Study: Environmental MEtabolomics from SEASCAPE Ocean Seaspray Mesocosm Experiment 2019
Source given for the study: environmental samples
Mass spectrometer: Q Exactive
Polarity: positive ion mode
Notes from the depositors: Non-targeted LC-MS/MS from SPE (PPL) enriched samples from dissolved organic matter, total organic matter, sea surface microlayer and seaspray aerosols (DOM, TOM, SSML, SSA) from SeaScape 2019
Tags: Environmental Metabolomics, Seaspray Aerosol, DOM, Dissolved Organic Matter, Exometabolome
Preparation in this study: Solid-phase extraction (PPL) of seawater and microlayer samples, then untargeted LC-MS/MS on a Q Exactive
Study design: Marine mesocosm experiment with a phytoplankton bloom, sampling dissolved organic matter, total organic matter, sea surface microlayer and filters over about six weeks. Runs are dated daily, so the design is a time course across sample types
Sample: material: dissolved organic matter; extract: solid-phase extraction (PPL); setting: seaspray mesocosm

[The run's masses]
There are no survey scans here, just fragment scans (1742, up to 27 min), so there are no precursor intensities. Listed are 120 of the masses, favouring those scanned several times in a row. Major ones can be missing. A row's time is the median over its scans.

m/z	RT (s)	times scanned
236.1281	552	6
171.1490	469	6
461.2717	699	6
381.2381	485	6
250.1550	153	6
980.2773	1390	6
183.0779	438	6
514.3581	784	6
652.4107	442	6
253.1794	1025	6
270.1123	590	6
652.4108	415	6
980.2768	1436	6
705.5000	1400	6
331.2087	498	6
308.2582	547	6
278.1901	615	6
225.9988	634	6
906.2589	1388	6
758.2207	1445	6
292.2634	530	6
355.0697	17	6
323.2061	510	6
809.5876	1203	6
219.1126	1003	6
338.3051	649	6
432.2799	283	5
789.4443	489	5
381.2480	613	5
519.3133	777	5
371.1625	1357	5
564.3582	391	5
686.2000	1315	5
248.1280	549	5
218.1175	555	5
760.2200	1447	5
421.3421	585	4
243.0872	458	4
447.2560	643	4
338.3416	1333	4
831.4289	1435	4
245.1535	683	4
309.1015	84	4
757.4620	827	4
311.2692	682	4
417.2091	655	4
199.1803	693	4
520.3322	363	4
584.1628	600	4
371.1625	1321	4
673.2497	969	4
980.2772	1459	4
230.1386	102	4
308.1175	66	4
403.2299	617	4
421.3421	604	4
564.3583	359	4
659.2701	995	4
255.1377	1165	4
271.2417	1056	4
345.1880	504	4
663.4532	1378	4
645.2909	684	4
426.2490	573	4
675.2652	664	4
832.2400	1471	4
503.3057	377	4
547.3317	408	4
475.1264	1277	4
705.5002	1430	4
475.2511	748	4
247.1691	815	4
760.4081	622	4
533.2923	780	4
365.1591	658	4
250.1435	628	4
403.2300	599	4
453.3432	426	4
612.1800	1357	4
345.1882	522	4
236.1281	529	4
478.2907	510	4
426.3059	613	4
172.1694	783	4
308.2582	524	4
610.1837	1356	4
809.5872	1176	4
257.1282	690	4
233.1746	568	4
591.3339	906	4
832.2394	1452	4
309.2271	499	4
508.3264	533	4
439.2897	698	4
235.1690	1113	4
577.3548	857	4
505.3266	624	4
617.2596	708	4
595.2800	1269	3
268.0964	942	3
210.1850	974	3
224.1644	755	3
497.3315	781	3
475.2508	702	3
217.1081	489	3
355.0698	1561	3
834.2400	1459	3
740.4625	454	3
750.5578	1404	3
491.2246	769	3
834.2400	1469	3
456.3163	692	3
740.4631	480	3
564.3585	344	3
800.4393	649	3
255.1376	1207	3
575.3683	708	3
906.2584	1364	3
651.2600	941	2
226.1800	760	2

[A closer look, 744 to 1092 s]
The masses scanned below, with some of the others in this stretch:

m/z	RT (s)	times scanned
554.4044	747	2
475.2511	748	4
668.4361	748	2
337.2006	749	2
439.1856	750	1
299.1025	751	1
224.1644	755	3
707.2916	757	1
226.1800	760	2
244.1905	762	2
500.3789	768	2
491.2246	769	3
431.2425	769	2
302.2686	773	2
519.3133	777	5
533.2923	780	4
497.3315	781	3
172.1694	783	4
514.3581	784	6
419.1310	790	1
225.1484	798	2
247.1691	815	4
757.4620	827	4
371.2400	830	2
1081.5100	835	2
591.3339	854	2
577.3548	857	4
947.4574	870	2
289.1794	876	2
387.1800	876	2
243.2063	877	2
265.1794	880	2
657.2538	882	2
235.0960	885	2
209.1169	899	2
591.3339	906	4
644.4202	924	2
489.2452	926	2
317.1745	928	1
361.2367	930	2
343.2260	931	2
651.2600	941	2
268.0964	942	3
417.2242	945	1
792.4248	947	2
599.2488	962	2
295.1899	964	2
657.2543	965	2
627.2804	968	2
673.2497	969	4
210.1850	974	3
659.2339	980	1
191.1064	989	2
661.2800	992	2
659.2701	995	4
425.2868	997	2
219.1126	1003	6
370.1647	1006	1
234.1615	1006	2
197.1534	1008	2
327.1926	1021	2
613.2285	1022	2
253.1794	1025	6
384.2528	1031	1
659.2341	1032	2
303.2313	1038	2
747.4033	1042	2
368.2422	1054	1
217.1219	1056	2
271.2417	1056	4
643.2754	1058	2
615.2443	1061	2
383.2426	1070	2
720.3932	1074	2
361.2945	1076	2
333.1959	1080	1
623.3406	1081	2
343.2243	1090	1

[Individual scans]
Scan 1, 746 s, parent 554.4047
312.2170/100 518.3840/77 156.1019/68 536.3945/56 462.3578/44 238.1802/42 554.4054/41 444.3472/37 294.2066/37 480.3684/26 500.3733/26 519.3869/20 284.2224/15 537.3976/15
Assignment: Composition C31H56NO7+; not identified further.
Peak formulas, by exact mass:
  m/z 156.1019 C8H14NO2+
  m/z 238.1802 C14H24NO2+
  m/z 284.2224 C16H30NO3+
  m/z 294.2066 C17H28NO3+
  m/z 312.2170 C17H30NO4+
  m/z 444.3472 C28H46NO3+
  m/z 462.3578 C28H48NO4+ loss of C3H8O3
  m/z 480.3684 C28H50NO5+ loss of C3H6O2
  m/z 500.3733 C31H50NO4+ loss of 3 H2O
  m/z 518.3840 C31H52NO5+ loss of 2 H2O
  m/z 536.3945 C31H54NO6+ loss of H2O
  m/z 554.4054 precursor

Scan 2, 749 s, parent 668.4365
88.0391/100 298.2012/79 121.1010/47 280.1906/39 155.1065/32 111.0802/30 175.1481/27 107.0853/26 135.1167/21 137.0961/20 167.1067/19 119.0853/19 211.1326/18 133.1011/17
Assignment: Ion formula probably C36H62NO10+.
Peak formulas, by exact mass:
  m/z 88.0391 C3H6NO2+
  m/z 107.0853 C8H11+
  m/z 111.0802 C7H11O+
  m/z 119.0853 C9H11+
  m/z 121.1010 C9H13+
  m/z 133.1011 C10H13+
  m/z 135.1167 C10H15+
  m/z 137.0961 C9H13O+
  m/z 155.1065 C9H15O2+
  m/z 167.1067 C10H15O2+
  m/z 175.1481 C13H19+
  m/z 211.1326 C12H19O3+
  m/z 280.1906 C16H26NO3+
  m/z 298.2012 C16H28NO4+

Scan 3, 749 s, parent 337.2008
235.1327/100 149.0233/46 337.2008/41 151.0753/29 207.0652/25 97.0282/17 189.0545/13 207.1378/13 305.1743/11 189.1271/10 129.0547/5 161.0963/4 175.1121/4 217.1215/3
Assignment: Composition C19H29O5+; not identified further.
Peak formulas, by exact mass:
  m/z 97.0282 C5H5O2+
  m/z 129.0547 C6H9O3+
  m/z 149.0233 C8H5O3+
  m/z 151.0753 C9H11O2+
  m/z 189.1271 C13H17O+
  m/z 207.0652 C11H11O4+
  m/z 207.1378 C13H19O2+
  m/z 235.1327 C14H19O3+
  m/z 305.1743 C18H25O4+ loss of CH4O
  m/z 337.2008 precursor

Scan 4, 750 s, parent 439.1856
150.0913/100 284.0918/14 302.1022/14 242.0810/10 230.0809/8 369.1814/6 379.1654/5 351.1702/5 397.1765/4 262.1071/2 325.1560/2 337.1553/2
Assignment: Composition C24H27N2O6+; not identified further.
Peak formulas, by exact mass:
  m/z 150.0913 C9H12NO+
  m/z 230.0809 C13H12NO3+
  m/z 242.0810 C14H12NO3+
  m/z 284.0918 C16H14NO4+
  m/z 302.1022 C16H16NO5+
  m/z 351.1702 C21H23N2O3+ loss of C3H4O3
  m/z 369.1814 C21H25N2O4+ loss of C3H2O2
  m/z 379.1654 C22H23N2O4+ loss of C2H4O2
  m/z 397.1765 C22H25N2O5+ loss of C2H2O

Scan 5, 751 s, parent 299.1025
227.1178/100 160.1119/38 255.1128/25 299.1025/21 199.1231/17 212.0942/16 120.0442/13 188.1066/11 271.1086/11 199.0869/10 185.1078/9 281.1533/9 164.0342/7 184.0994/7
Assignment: Ion formula probably C16H15N2O4+.
Peak formulas, by exact mass:
  m/z 120.0442 C7H6NO+
  m/z 164.0342 C8H6NO3+
  m/z 185.1078 C12H13N2+
  m/z 199.0869 C12H11N2O+
  m/z 199.1231 C13H15N2+ loss of C3O4
  m/z 212.0942 C13H12N2O+•
  m/z 227.1178 C14H15N2O+ loss of C2O3
  m/z 255.1128 C15H15N2O2+ loss of CO2
  m/z 299.1025 precursor

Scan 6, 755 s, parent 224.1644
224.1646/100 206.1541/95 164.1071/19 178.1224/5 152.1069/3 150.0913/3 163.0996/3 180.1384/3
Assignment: Ion C13H22NO2+, likely [M+H]+ of C13H21NO2; structure open.
Peak formulas, by exact mass:
  m/z 164.1071 C10H14NO+ loss of C3H8O
  m/z 178.1224 C11H16NO+ loss of C2H6O
  m/z 206.1541 C13H20NO+ loss of H2O
  m/z 224.1646 precursor

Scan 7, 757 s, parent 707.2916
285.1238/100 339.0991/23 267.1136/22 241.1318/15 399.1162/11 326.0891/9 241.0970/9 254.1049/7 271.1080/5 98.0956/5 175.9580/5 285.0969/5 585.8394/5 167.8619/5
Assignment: Ion formula probably C36H43N4O11+.
Peak formulas, by exact mass:
  m/z 98.0956 C6H12N+
  m/z 241.0970 C14H13N2O2+
  m/z 271.1080 C15H15N2O3+
  m/z 285.1238 C16H17N2O3+
  m/z 339.0991 C21H13N3O2+•
  m/z 399.1162 C17H21NO10+•

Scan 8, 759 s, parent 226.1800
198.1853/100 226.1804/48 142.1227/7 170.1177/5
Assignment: Composition C13H24NO2+; not identified further. Class: Fatty Acyls.
Peak formulas, by exact mass:
  m/z 142.1227 C8H16NO+ loss of C5H8O
  m/z 170.1177 C9H16NO2+ loss of C4H8
  m/z 198.1853 C12H24NO+ loss of CO
  m/z 226.1804 precursor

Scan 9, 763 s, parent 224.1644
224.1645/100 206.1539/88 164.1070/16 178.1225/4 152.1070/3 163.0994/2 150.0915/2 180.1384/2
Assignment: Ion C13H22NO2+, likely [M+H]+ of C13H21NO2; structure open.
Peak formulas, by exact mass:
  m/z 164.1070 C10H14NO+ loss of C3H8O
  m/z 178.1225 C11H16NO+ loss of C2H6O
  m/z 206.1539 C13H20NO+ loss of H2O
  m/z 224.1645 precursor

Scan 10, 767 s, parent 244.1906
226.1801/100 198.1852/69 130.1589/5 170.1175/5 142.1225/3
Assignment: Tentatively 5-(dibutylamino)-5-oxopentanoic acid, CCCCN(CCCC)C(=O)CCCC(=O)O (C13H25NO3, [M+H]+). Class: Fatty Acyls.
Chance of each structure for C13H25NO3 [M+H]+:
  5-(dibutylamino)-5-oxopentanoic acid, CCCCN(CCCC)C(=O)CCCC(=O)O: 52%
  5-[bis(2-methylpropyl)amino]-5-oxopentanoic acid, CC(C)CN(CC(C)C)C(=O)CCCC(=O)O: 5%
  something else: 43%
Peak formulas, by exact mass:
  m/z 130.1589 C8H20N+
  m/z 170.1175 C9H16NO2+ loss of C4H10O
  m/z 198.1852 C12H24NO+ loss of CH2O2
  m/z 226.1801 C13H24NO2+ loss of H2O

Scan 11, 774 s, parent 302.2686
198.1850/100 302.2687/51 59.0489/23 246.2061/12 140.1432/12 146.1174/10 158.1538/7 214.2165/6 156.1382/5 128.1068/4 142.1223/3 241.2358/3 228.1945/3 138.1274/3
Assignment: Composition C17H36NO3+; not identified further.
Peak formulas, by exact mass:
  m/z 59.0489 C3H7O+
  m/z 140.1432 C9H18N+
  m/z 146.1174 C7H16NO2+
  m/z 156.1382 C9H18NO+
  m/z 158.1538 C9H20NO+
  m/z 198.1850 C12H24NO+
  m/z 214.2165 C13H28NO+ loss of C4H8O2
  m/z 246.2061 C13H28NO3+ loss of C4H8
  m/z 302.2687 precursor

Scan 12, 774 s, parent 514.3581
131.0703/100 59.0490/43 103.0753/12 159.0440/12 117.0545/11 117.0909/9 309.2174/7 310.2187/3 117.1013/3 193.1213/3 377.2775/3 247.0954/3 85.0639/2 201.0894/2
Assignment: Ion C24H52NO10+, likely [M+NH4]+ of C24H48O10; structure open.
Chance of each structure for C24H48O10 [M+NH4]+:
  CC(O)COC(C)COC(C)COC(C)COC(C)COC(C)COC(C)COC(C)C(=O)O (in silico): 16%
  CC(O)COC(C)COC(C)COC(C)C(=O)OC(C)COC(C)COC(C)COC(C)CO: 8%
  CC(O)COC(C)COC(C)COC(C)COC(C)COC(C)COC(C)COCCC(=O)O: 4%
  something else: 72%
Peak formulas, by exact mass:
  m/z 59.0490 C3H7O+
  m/z 103.0753 C5H11O2+
  m/z 117.0545 C5H9O3+
  m/z 117.0909 C6H13O2+
  m/z 131.0703 C6H11O3+
  m/z 159.0440 C10H7O2+

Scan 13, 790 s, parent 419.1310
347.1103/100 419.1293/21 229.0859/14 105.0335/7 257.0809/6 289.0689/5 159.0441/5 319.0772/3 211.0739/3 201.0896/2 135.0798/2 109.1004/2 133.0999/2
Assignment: Ion formula probably C19H24NaO9+. This ion alone may not settle the call.
Peak formulas, by exact mass:
  m/z 105.0335 C7H5O+
  m/z 159.0441 C10H7O2+
  m/z 229.0859 C14H13O3+
  m/z 257.0809 C15H13O4+
  m/z 347.1103 C16H20NaO7+ loss of C3H4O2
  m/z 419.1293 precursor

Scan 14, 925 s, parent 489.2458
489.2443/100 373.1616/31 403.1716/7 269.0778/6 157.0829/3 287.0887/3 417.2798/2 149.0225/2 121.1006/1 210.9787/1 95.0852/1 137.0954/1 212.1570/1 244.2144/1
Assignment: Ion C25H38NaO8+, likely [M+Na]+ of C25H38O8; structure open.
Peak formulas, by exact mass:
  m/z 95.0852 C7H11+
  m/z 121.1006 C9H13+
  m/z 149.0225 C8H5O3+
  m/z 157.0829 C6H14NaO3+
  m/z 269.0778 C14H14NaO4+
  m/z 287.0887 C14H16NaO5+
  m/z 373.1616 C19H26NaO6+
  m/z 403.1716 C20H28NaO7+ loss of C5H10O
  m/z 489.2443 precursor

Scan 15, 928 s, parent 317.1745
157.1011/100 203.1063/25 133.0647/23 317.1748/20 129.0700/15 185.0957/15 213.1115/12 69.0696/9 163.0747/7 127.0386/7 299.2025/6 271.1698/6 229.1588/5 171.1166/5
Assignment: Composition C19H25O4+; not identified further.
Peak formulas, by exact mass:
  m/z 69.0696 C5H9+
  m/z 127.0386 C6H7O3+
  m/z 129.0700 C10H9+
  m/z 133.0647 C9H9O+
  m/z 157.1011 C12H13+
  m/z 163.0747 C10H11O2+
  m/z 171.1166 C13H15+
  m/z 185.0957 C13H13O+
  m/z 203.1063 C13H15O2+
  m/z 213.1115 C11H17O4+
  m/z 229.1588 C16H21O+ loss of C3H4O3
  m/z 317.1748 precursor

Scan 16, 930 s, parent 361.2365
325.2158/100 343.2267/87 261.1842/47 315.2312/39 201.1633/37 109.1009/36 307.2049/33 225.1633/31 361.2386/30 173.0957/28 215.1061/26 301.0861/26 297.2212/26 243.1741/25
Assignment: Composition C22H33O4+; not identified further.
Peak formulas, by exact mass:
  m/z 109.1009 C8H13+
  m/z 173.0957 C12H13O+
  m/z 201.1633 C15H21+
  m/z 215.1061 C14H15O2+
  m/z 225.1633 C17H21+
  m/z 243.1741 C17H23O+
  m/z 261.1842 C17H25O2+
  m/z 297.2212 C21H29O+ loss of CH2O2 + H2O
  m/z 307.2049 C22H27O+ loss of 3 H2O
  m/z 315.2312 C21H31O2+ loss of CH2O2
  m/z 325.2158 C22H29O2+ loss of 2 H2O
  m/z 343.2267 C22H31O3+ loss of H2O
  m/z 361.2386 precursor

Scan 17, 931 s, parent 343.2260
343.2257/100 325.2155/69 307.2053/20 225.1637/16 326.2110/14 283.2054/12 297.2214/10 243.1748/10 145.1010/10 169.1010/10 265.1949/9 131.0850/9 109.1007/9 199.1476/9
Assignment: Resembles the [M+H-H2O]+ spectrum of a known compound (CC(CCC(=O)O)C1CCC2C3CC(=O)C4CC(O)CCC4(C)C3CCC12C, m/z 373.2737); the precursor differs by -C2H6. Ion formula C22H31O3+. The link is tentative.
Peak formulas, by exact mass:
  m/z 109.1007 C8H13+
  m/z 131.0850 C10H11+
  m/z 145.1010 C11H13+
  m/z 169.1010 C13H13+
  m/z 199.1476 C15H19+
  m/z 225.1637 C17H21+
  m/z 243.1748 C17H23O+
  m/z 307.2053 C22H27O+ loss of 2 H2O
  m/z 325.2155 C22H29O2+ loss of H2O
  m/z 343.2257 precursor

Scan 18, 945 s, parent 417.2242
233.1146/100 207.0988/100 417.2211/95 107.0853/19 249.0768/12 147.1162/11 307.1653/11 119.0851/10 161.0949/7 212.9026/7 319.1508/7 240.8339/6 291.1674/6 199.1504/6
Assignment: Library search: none. Formula candidates: C22H34NaO6+ 0.13. By mass alone: 147.1162 C11H15+, 119.0851 C9H11+, 107.0853 C8H11+.

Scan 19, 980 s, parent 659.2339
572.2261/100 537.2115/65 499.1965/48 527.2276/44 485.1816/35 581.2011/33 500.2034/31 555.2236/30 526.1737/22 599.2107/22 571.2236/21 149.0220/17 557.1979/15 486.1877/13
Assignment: Ion formula probably C34H35N4O10+. Class: Tetrapyrroles and derivatives.
Chance of each structure for C34H34N4O10 [M+H]+:
  Cc1c(CCC(=O)O)c2cc3[nH]c(cc4nc(cc5nc(cc1[nH]2)C(=O)C5(C)CC(=O)O)C(=O)C4(C)CC(=O)O)c(C)c3CCC(=O)O: 38%
  CC1=C(CCC(=O)O)c2cc3[nH]c(cc4nc(cc5[nH]c(cc1n2)C(C)(CC(=O)O)C5=O)C(C)(CC(=O)O)C4=O)c(C)c3CCC(=O)O: 8%
  CC1=C(CCC(=O)O)c2cc3[nH]c(cc4nc(cc5[nH]c(cc1n2)C(=O)C5(C)CC(=O)O)C(=O)C4(C)CC(=O)O)c(C)c3CCC(=O)O: 4%
  something else: 50%
Peak formulas, by exact mass:
  m/z 485.1816 C27H25N4O5+
  m/z 526.1737 C33H24N3O4+
  m/z 555.2236 C31H31N4O6+
  m/z 557.1979 C27H31N3O10+•
  m/z 572.2261 C33H34NO8+ loss of CHN3O2
  m/z 581.2011 C32H29N4O7+ loss of C2H6O3
  m/z 599.2107 C32H31N4O8+ loss of C2H4O2

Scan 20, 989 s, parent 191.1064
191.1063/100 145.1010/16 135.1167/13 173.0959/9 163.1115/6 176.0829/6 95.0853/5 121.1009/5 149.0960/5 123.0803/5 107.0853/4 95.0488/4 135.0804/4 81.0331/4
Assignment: Ion C12H15O2+, likely [M+H]+ of C12H14O2; structure open.
Peak formulas, by exact mass:
  m/z 81.0331 C5H5O+
  m/z 95.0488 C6H7O+ loss of C6H8O
  m/z 95.0853 C7H11+ loss of C5H4O2
  m/z 107.0853 C8H11+ loss of C4H4O2
  m/z 121.1009 C9H13+ loss of C3H2O2
  m/z 123.0803 C8H11O+ loss of C4H4O
  m/z 135.0804 C9H11O+ loss of C3H4O
  m/z 135.1167 C10H15+ loss of C2O2
  m/z 145.1010 C11H13+ loss of CH2O2
  m/z 149.0960 C10H13O+ loss of C2H2O
  m/z 163.1115 C11H15O+ loss of CO
  m/z 173.0959 C12H13O+ loss of H2O
  m/z 176.0829 C11H12O2+•
  m/z 191.1063 precursor

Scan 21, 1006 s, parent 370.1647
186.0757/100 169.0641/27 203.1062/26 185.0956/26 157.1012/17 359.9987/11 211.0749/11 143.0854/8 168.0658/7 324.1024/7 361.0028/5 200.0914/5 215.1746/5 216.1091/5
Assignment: Ion formula probably C21H24NO5+.
Peak formulas, by exact mass:
  m/z 143.0854 C11H11+
  m/z 157.1012 C12H13+
  m/z 168.0658 C8H10NO3+
  m/z 169.0641 C12H9O+
  m/z 185.0956 C13H13O+
  m/z 186.0757 C8H12NO4+
  m/z 200.0914 C9H14NO4+
  m/z 203.1062 C13H15O2+
  m/z 211.0749 C14H11O2+

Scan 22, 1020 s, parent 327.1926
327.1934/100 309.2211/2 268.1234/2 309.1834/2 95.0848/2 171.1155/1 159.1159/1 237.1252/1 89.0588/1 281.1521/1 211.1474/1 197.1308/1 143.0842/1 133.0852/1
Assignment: Ion formula probably C19H28NaO3+.
Peak formulas, by exact mass:
  m/z 95.0848 C7H11+
  m/z 159.1159 C12H15+
  m/z 211.1474 C16H19+
  m/z 237.1252 C15H18NaO+ loss of C4H10O2
  m/z 327.1934 precursor

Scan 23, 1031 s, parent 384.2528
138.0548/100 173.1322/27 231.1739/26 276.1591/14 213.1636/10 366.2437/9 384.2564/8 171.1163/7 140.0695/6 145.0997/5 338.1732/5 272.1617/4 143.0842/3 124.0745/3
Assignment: Composition C24H34NO3+; not identified further.
Peak formulas, by exact mass:
  m/z 138.0548 C7H8NO2+
  m/z 140.0695 C7H10NO2+
  m/z 171.1163 C13H15+
  m/z 173.1322 C13H17+
  m/z 213.1636 C16H21+
  m/z 231.1739 C16H23O+
  m/z 276.1591 C16H22NO3+
  m/z 384.2564 precursor

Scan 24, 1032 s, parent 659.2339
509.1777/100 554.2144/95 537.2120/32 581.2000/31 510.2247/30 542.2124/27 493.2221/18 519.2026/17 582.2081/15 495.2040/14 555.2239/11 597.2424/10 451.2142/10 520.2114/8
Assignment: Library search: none. Formula candidates: C34H35N4O10+ 0.09.

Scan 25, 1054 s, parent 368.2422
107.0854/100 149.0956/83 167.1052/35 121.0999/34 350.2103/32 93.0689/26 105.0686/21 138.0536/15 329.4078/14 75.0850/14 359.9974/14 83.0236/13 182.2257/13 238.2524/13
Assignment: Composition C20H34NO5+; not identified further.
Peak formulas, by exact mass:
  m/z 93.0689 C7H9+
  m/z 107.0854 C8H11+
  m/z 149.0956 C10H13O+
  m/z 238.2524 C16H32N+

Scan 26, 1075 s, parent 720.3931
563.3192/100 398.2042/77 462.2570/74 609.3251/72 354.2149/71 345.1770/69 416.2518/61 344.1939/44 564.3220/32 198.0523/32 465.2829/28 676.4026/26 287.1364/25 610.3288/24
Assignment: Ion C37H55N5NaO8+, likely [M+Na]+ of C37H55N5O8; structure open.
Peak formulas, by exact mass:
  m/z 198.0523 C10H9NNaO2+
  m/z 287.1364 C14H20N2NaO3+
  m/z 344.1939 C17H27N3NaO3+
  m/z 354.2149 C19H29N3NaO2+
  m/z 398.2042 C20H29N3NaO4+
  m/z 416.2518 C21H35N3NaO4+
  m/z 462.2570 C22H37N3NaO6+
  m/z 563.3192 C30H44N4NaO5+
  m/z 676.4026 C36H55N5NaO6+ loss of CO2

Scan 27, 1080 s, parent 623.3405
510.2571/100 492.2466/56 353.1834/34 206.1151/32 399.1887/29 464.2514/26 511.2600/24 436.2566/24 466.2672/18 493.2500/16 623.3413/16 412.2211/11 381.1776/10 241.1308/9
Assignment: Ion C32H48N4NaO7+, likely [M+Na]+ of C32H48N4O7; structure open.
Peak formulas, by exact mass:
  m/z 206.1151 C10H17NNaO2+
  m/z 241.1308 C13H18N2NaO+
  m/z 353.1834 C19H26N2NaO3+
  m/z 399.1887 C20H28N2NaO5+
  m/z 436.2566 C24H35N3NaO3+
  m/z 464.2514 C25H35N3NaO4+
  m/z 466.2672 C25H37N3NaO4+
  m/z 492.2466 C26H35N3NaO5+
  m/z 623.3413 precursor

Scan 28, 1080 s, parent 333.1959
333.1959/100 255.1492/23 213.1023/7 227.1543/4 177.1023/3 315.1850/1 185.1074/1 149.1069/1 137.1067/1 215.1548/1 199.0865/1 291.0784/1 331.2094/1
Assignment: Ion C22H25N2O+, likely [M+H]+ of C22H24N2O; structure open.
Chance of each structure for C22H24N2O [M+H]+:
  CCCCc1nc(Cc2ccccc2)c(=O)[nH]c1Cc1ccccc1 (in silico): 11%
  something else: 89%
Peak formulas, by exact mass:
  m/z 137.1067 C8H13N2+
  m/z 149.1069 C9H13N2+
  m/z 177.1023 C10H13N2O+
  m/z 185.1074 C12H13N2+
  m/z 213.1023 C13H13N2O+
  m/z 227.1543 C15H19N2+
  m/z 255.1492 C16H19N2O+ loss of C6H6
  m/z 315.1850 C22H23N2+ loss of H2O
  m/z 333.1959 precursor

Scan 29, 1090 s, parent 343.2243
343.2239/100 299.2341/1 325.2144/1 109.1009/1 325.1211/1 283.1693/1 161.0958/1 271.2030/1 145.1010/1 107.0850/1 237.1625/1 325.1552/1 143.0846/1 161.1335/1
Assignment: Ion formula probably C20H32NaO3+.
Chance of each structure for C20H32O3 [M+Na]+:
  13-Hydroxy-1(10),14-ent-halimadien-18-oic acid, C=CC(C)(O)CCC1(C)C2=CCCC(C)(C(=O)O)C2CCC1C: 11%
  C=CC(C)(O)CCC1C(=C)CCC2C(C)(C(=O)O)CCCC12C: 5%
  something else: 84%
Peak formulas, by exact mass:
  m/z 107.0850 C8H11+
  m/z 109.1009 C8H13+
  m/z 143.0846 C11H11+
  m/z 145.1010 C11H13+
  m/z 161.0958 C11H13O+
  m/z 237.1625 C18H21+
  m/z 271.2030 C17H28NaO+ loss of C3H4O2
  m/z 299.2341 C19H32NaO+ loss of CO2
  m/z 325.2144 C20H30NaO2+ loss of H2O
  m/z 343.2239 precursor

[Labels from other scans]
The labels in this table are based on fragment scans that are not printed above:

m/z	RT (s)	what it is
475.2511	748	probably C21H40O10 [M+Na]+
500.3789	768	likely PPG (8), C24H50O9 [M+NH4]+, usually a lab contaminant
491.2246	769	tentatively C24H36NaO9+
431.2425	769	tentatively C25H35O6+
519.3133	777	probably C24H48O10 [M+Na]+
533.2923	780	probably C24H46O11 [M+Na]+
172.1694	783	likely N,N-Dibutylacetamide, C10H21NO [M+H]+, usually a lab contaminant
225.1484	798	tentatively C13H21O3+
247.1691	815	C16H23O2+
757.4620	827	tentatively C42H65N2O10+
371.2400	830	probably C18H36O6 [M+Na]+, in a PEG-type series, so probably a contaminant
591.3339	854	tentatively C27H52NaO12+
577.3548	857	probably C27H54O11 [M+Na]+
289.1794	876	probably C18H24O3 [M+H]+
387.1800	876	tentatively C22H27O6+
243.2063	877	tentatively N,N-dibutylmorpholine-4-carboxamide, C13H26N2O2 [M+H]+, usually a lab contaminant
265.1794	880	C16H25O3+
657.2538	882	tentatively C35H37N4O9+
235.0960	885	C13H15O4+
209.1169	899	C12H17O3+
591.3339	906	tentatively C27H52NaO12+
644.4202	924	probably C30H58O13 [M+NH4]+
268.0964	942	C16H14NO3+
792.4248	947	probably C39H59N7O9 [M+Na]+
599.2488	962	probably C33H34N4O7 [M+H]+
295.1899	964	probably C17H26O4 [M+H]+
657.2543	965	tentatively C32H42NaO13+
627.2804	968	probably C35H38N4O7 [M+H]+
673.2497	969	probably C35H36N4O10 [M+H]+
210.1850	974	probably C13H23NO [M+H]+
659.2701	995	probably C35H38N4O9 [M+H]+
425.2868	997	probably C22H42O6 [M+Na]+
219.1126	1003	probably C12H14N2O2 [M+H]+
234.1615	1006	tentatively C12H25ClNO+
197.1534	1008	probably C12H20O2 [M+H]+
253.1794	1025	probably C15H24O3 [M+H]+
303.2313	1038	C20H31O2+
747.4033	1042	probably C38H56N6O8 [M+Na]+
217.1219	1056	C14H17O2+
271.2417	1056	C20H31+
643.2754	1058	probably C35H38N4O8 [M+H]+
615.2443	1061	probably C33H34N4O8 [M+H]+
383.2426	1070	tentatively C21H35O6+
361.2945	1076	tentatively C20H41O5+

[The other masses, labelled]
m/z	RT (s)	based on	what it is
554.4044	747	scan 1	C31H56NO7+
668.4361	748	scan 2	tentatively C36H62NO10+
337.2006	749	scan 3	C19H29O5+
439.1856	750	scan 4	C24H27N2O6+
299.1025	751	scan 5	tentatively C16H15N2O4+
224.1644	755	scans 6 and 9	probably C13H21NO2 [M+H]+
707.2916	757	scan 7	tentatively C36H43N4O11+
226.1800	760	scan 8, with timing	probably [M+H-H2O]+ of the molecule that gives 244.1905 (tentatively 5-(dibutylamino)-5-oxopentanoic acid)
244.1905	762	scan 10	tentatively 5-(dibutylamino)-5-oxopentanoic acid, C13H25NO3 [M+H]+
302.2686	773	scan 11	C17H36NO3+
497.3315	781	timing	probably [M+H]+ of the molecule that gives 514.3581 (C24H48O10)
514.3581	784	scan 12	probably C24H48O10 [M+NH4]+
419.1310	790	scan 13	tentatively C19H24NaO9+
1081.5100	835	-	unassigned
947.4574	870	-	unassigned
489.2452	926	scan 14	probably C25H38O8 [M+Na]+
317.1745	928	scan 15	C19H25O4+
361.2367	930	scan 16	C22H33O4+
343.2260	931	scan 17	C22H31O3+
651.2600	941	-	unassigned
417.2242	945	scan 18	unassigned
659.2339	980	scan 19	tentatively C34H35N4O10+
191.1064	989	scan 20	probably C12H14O2 [M+H]+
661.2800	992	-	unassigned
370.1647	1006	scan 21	tentatively C21H24NO5+
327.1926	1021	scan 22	tentatively C19H28NaO3+
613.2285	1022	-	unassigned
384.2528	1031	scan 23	C24H34NO3+
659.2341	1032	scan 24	unassigned
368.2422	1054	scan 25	C20H34NO5+
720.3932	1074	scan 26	probably C37H55N5O8 [M+Na]+
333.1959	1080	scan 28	probably C22H24N2O [M+H]+
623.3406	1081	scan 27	probably C32H48N4O7 [M+Na]+
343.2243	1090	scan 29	tentatively C20H32NaO3+

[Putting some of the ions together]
- At 762 s, 2 masses probably come from one molecule, tentatively 5-(dibutylamino)-5-oxopentanoic acid (C13H25NO3): 244.1905 [M+H]+ and 226.1800 [M+H-H2O]+.
- At 784 s, 2 masses probably come from one molecule, C24H48O10: 514.3581 [M+NH4]+ and 497.3315 [M+H]+.